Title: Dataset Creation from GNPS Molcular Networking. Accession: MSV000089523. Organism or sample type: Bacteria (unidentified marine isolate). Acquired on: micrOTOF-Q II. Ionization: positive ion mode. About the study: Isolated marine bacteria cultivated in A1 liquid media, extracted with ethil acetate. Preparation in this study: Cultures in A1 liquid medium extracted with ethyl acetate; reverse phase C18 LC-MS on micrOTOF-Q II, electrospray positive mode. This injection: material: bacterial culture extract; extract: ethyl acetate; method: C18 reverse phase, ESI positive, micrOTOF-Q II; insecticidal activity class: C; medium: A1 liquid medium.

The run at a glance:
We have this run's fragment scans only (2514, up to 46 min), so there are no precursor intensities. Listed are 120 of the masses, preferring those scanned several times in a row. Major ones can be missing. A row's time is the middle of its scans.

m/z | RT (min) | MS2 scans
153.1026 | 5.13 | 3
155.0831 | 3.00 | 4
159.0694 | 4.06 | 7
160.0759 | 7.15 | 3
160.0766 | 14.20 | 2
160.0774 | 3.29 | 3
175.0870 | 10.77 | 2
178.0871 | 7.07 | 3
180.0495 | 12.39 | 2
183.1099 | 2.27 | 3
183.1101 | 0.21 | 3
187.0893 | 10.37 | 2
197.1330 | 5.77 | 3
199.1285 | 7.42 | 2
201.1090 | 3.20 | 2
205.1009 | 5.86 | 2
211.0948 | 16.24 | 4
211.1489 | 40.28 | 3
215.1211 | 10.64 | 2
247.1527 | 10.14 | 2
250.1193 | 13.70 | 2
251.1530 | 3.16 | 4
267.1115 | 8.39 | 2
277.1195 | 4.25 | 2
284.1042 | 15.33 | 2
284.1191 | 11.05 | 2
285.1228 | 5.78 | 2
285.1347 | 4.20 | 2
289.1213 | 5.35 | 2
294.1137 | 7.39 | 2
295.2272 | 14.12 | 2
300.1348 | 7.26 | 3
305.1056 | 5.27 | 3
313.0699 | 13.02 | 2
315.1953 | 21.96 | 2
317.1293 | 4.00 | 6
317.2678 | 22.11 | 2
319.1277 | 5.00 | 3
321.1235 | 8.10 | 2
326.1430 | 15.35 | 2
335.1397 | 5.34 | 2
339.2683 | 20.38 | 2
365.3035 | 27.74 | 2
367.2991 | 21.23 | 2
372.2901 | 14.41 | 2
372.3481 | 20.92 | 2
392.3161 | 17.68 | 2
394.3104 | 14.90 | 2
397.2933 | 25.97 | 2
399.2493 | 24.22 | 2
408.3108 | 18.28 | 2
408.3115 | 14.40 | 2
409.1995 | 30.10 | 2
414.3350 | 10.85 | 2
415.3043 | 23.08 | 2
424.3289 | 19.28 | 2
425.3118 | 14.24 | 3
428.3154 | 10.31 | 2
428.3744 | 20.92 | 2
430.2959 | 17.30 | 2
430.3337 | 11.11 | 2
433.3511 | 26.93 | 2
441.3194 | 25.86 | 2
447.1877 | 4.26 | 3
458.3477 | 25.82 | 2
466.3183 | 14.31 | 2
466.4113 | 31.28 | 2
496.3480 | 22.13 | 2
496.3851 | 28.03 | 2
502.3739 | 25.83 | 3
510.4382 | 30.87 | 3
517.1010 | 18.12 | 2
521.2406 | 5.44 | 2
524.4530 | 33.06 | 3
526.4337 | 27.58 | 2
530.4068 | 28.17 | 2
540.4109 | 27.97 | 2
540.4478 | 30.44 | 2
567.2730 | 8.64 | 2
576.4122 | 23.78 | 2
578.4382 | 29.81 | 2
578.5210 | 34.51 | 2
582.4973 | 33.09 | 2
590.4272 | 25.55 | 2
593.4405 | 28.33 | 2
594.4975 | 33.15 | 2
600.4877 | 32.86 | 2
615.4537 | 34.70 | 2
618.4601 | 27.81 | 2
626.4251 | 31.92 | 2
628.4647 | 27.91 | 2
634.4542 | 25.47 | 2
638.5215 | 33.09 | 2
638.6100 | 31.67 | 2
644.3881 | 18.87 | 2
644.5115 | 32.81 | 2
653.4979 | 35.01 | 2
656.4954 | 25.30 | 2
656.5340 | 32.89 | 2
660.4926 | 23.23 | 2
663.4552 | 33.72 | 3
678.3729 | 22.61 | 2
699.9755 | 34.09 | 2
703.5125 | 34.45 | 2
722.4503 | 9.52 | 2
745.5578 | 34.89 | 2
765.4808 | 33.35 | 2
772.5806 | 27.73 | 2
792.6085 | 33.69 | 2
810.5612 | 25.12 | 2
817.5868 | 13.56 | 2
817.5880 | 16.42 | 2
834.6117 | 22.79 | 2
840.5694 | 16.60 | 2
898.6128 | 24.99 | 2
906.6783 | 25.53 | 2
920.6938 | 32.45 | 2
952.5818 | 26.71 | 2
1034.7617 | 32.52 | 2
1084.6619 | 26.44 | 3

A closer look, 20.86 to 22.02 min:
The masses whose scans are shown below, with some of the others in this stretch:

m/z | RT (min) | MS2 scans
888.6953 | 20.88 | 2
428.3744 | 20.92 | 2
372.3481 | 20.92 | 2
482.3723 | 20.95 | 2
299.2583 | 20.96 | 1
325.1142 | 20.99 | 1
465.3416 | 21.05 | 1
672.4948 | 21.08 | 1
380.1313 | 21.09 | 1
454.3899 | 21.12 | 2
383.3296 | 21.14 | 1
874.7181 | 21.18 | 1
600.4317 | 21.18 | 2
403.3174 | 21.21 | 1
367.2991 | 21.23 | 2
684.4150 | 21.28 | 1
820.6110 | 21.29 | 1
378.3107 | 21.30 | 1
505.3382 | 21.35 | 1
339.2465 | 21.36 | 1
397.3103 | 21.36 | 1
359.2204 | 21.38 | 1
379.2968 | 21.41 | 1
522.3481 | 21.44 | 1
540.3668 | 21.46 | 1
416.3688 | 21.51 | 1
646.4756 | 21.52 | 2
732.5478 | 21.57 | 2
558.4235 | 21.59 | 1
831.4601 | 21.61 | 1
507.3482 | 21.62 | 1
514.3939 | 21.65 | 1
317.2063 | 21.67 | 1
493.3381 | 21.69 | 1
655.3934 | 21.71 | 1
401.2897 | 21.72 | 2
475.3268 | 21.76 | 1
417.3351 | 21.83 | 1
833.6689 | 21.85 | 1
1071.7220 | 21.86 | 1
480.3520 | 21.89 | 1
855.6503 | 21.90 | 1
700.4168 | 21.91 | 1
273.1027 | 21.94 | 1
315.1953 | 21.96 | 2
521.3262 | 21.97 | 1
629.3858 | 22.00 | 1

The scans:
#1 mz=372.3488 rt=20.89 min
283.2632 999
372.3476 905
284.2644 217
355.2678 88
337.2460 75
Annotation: Tentatively 2-hexadecanoyloxyethyl-(2-hydroxyethyl)-dimethylazanium, CCCCCCCCCCCCCCCC(=O)OCC[N+](C)(C)CCO or a related isomer (C22H46NO3, [M]+).
Annotated peaks:
  m/z 283.2632 C18H35O2+ (loss of C4H11NO)

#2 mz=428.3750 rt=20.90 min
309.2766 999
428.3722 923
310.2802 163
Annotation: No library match. Tentative formulas, best first: C25H50NO4+ 0.72. If right, neutral C25H49NO4, [M+H]+.

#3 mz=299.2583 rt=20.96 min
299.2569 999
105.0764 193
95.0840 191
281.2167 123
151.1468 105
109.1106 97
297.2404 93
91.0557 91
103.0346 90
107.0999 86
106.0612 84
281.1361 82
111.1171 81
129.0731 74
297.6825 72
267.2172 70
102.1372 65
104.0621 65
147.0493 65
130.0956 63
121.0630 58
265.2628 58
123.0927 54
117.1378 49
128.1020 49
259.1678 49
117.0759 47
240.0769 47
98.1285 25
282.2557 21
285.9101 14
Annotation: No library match. No confident formula. By mass alone: 111.1171 C8H15+.

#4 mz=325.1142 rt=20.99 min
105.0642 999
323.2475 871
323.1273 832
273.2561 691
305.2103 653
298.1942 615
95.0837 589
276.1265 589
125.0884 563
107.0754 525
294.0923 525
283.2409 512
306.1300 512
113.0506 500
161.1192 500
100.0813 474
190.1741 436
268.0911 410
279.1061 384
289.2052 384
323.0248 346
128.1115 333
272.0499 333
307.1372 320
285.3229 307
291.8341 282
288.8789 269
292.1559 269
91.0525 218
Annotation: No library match. No confident formula. Mass differences fit CH2O2 to 279.1061. By mass alone: 105.0642 C3H9N2O2+.

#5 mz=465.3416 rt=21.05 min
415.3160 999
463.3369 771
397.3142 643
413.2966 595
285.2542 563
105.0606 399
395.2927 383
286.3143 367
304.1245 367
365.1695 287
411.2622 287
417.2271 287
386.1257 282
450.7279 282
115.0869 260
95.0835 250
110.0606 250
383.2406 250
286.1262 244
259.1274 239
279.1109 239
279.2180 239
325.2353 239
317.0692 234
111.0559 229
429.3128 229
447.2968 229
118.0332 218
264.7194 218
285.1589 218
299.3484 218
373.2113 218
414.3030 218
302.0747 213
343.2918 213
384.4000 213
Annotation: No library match. No confident formula. By mass alone: 115.0869 C5H11N2O+, 111.0559 C5H7N2O+, 110.0606 C6H8NO+.

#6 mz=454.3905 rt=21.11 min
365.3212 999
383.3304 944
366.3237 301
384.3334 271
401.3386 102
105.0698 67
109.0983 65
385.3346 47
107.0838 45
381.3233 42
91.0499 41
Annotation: Ion formula probably C27H52NO4+.
Annotated peaks:
  m/z 401.3386 C27H45O2+ (loss of 2 H2O + NH3)
  m/z 383.3304 C27H43O+
  m/z 365.3212 C27H41+
  m/z 107.0838 C8H11+
  m/z 105.0698 C8H9+
Possible structures for C27H48O4 [M+NH4]+ (probability):
  Cholestane-3,7,12,25-tetrol, CC(CCCC(C)(C)O)C1CCC2C3C(O)CC4CC(O)CCC4(C)C3CC(O)C12C: 8%
  5beta-Cholestane-3alpha,7alpha,12alpha,23-tetrol, CC(C)CC(O)CC(C)C1CCC2C3C(O)CC4CC(O)CCC4(C)C3CC(O)C12C: 5%
  5beta-cholestane-3alpha,7alpha,12alpha,24-tetrol, CC(C)C(O)CCC(C)C1CCC2C3C(O)CC4CC(O)CCC4(C)C3CC(O)C12C: 4%
  5beta-cholestane-3alpha,7alpha,12alpha,26-tetrol, CC(CO)CCCC(C)C1CCC2C3C(O)CC4CC(O)CCC4(C)C3CC(O)C12C: 3%
  something else: 80%

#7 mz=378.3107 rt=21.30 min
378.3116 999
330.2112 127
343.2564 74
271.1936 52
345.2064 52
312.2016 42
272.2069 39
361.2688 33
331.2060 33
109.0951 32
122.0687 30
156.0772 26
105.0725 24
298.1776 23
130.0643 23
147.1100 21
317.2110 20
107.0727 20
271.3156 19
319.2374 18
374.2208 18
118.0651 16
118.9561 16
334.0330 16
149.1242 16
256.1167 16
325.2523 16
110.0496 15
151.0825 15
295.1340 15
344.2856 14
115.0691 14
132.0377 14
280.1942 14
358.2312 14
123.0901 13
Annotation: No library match. No confident formula. By mass alone: 130.0643 C9H8N+, 118.0651 C8H8N+.

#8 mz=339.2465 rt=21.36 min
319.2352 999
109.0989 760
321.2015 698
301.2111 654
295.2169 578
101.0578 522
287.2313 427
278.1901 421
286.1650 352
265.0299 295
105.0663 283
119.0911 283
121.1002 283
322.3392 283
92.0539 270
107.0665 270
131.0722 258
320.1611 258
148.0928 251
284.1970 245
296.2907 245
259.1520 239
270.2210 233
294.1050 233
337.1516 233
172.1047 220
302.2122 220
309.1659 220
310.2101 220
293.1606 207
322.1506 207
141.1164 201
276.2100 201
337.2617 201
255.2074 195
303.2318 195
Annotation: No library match. No confident formula. Mass differences fit HF to 319.2352.

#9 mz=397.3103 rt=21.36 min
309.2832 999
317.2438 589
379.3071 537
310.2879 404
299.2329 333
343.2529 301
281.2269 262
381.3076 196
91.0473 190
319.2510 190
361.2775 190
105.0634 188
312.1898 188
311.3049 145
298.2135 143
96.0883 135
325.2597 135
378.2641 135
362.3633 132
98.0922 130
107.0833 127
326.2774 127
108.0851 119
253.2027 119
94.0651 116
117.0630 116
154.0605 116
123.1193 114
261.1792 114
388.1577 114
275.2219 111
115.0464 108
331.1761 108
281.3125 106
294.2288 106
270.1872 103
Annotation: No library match. No confident formula. Mass differences fit C3H2O3 to 311.3049. By mass alone: 94.0651 C6H8N+.

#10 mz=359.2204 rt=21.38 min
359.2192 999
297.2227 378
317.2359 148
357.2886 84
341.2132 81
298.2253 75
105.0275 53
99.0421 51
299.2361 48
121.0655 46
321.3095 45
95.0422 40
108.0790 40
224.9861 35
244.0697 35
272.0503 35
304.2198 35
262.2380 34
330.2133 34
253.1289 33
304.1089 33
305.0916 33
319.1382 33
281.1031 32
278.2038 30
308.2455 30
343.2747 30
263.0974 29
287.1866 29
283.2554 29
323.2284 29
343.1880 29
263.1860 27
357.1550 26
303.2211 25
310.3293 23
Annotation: Ion formula probably C20H32NaO4+.

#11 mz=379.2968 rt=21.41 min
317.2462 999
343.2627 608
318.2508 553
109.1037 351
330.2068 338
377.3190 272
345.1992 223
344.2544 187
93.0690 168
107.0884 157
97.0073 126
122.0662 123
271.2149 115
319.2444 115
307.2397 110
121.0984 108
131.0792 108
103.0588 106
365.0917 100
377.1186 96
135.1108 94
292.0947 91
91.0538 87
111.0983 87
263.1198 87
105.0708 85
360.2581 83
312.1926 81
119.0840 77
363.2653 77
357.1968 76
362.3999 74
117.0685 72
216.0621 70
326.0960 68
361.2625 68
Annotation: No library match. No confident formula. Mass differences fit H2O + NH3 to 344.2544. By mass alone: 91.0538 C7H7+.

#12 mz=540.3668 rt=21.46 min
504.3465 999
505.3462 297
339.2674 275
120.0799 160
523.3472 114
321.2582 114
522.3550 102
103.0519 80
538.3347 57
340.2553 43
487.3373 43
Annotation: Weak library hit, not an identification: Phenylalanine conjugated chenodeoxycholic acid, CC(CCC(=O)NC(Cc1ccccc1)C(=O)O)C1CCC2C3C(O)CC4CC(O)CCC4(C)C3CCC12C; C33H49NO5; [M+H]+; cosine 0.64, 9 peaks. Tentative formulas, best first: C31H51NNaO5+ 0.08.

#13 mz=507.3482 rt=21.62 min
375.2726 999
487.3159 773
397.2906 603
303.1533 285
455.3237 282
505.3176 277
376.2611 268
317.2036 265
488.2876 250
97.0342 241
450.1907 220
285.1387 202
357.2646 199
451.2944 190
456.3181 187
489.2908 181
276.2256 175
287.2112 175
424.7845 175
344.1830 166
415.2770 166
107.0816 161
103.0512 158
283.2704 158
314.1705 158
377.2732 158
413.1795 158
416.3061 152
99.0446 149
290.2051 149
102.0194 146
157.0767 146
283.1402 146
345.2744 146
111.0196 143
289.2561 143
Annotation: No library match. No confident formula. By mass alone: 102.0194 C3H4NO3+, 99.0446 C5H7O2+.

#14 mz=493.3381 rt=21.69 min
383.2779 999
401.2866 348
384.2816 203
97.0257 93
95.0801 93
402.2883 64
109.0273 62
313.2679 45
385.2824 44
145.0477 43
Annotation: Likely formula C25H48O9 ([M+H]+, ion C25H49O9+).
Annotated peaks:
  m/z 401.2866 C22H41O6+ (loss of C3H8O3)
  m/z 383.2779 C22H39O5+
  m/z 145.0477 C6H9O4+
  m/z 109.0273 C6H5O2+
Possible structures for C25H48O9 [M+H]+ (probability):
  CCCCCCCCCCCCCCCC(=O)OCC1OC(OCC(O)CO)C(O)C(O)C1O: 24%
  CCCCCCCCCCCCCCCC(=O)OCC1OC(OC(CO)CO)C(O)C(O)C1O (in silico): 4%
  something else: 72%

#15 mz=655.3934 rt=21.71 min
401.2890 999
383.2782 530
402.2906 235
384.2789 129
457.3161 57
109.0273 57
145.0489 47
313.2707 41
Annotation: Ion formula probably C31H59O14+.
Annotated peaks:
  m/z 457.3161 C25H45O7+
  m/z 401.2890 C22H41O6+
  m/z 383.2782 C22H39O5+
  m/z 313.2707 C19H37O3+
  m/z 145.0489 C6H9O4+
  m/z 109.0273 C6H5O2+

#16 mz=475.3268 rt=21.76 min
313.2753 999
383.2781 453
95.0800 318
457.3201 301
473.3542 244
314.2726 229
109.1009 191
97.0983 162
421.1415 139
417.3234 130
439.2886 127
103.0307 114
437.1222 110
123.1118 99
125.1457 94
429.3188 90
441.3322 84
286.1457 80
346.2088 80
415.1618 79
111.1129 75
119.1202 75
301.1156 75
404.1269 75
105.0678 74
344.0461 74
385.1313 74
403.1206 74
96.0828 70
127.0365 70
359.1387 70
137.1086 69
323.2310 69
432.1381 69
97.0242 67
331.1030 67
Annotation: Ion formula probably C25H47O8+. This ion alone may not settle the call.

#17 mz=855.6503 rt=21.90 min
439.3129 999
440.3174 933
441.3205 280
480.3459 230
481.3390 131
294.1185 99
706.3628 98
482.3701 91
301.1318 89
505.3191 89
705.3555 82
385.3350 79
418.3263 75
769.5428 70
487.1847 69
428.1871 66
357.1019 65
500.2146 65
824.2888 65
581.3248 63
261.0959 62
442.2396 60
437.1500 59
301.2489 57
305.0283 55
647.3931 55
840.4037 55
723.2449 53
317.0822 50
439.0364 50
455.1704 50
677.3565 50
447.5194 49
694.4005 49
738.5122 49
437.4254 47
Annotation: Ion formula probably C54H88NaO6+. This ion alone may not settle the call.
Annotated peaks:
  m/z 481.3390 C33H46NaO+
  m/z 439.3129 C27H44NaO3+

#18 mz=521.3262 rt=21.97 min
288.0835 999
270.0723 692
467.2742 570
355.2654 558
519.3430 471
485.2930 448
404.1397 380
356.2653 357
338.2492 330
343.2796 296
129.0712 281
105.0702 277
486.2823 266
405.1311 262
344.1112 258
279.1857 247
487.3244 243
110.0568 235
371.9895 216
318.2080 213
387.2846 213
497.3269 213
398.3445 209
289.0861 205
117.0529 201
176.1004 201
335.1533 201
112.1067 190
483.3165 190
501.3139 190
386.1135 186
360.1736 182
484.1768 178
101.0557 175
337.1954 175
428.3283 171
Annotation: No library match. No confident formula. Mass differences fit HF to 501.3139, H2O + NH3 to 486.2823. By mass alone: 117.0529 C5H9O3+, 105.0702 C8H9+.

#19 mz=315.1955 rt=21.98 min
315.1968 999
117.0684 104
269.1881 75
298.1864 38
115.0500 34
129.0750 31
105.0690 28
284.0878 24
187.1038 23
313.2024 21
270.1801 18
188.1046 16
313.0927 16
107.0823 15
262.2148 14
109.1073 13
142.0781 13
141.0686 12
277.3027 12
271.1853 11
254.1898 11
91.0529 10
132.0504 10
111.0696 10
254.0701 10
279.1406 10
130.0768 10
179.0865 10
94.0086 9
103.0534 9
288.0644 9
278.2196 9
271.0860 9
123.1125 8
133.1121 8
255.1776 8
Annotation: Ion formula probably C20H27O3+.

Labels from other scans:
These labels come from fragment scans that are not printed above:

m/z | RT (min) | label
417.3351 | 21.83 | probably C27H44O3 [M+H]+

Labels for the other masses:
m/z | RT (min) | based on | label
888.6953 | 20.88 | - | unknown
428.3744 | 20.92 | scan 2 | unknown
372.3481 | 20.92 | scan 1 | tentatively 2-hexadecanoyloxyethyl-(2-hydroxyethyl)-dimethylazanium or an isomer, C22H46NO3 [M]+
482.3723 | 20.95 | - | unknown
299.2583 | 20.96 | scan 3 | unknown
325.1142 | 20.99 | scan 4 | unknown
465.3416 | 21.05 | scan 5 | unknown
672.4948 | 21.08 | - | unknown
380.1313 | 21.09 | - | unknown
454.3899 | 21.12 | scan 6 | tentatively C27H52NO4+
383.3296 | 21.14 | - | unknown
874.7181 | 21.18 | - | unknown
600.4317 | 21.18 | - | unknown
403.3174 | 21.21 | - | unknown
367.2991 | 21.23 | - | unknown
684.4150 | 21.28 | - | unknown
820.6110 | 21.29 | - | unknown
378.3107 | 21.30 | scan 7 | unknown
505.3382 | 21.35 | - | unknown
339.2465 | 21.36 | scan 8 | unknown
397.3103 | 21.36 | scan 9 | unknown
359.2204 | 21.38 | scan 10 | tentatively C20H32NaO4+
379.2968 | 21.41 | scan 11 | unknown
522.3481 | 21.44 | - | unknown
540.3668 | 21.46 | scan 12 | unknown
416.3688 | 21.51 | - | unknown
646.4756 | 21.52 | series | likely an ethoxylated polymer, in a series with steps of C2H4O
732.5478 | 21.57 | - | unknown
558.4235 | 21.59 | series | likely an ethoxylated polymer, in a series with steps of C2H4O
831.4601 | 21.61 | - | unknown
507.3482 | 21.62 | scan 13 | unknown
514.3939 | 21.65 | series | likely an ethoxylated polymer, in a series with steps of C2H4O
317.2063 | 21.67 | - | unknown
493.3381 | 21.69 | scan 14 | probably C25H48O9 [M+H]+
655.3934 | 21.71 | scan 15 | tentatively C31H59O14+
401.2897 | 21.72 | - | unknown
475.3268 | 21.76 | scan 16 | tentatively C25H47O8+
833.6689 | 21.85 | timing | probably [2M+H]+ of the molecule that gives 417.3351 (C27H44O3)
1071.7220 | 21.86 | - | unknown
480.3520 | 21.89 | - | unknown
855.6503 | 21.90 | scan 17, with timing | probably [2M+Na]+ of the molecule that gives 417.3351 (C27H44O3)
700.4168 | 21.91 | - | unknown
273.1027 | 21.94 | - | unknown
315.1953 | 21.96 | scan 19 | tentatively C20H27O3+
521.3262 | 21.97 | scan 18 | unknown
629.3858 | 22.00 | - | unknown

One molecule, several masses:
- At 21.83 min, 3 masses probably come from one molecule, C27H44O3: 417.3351 [M+H]+, 833.6689 [2M+H]+ and 855.6503 [2M+Na]+.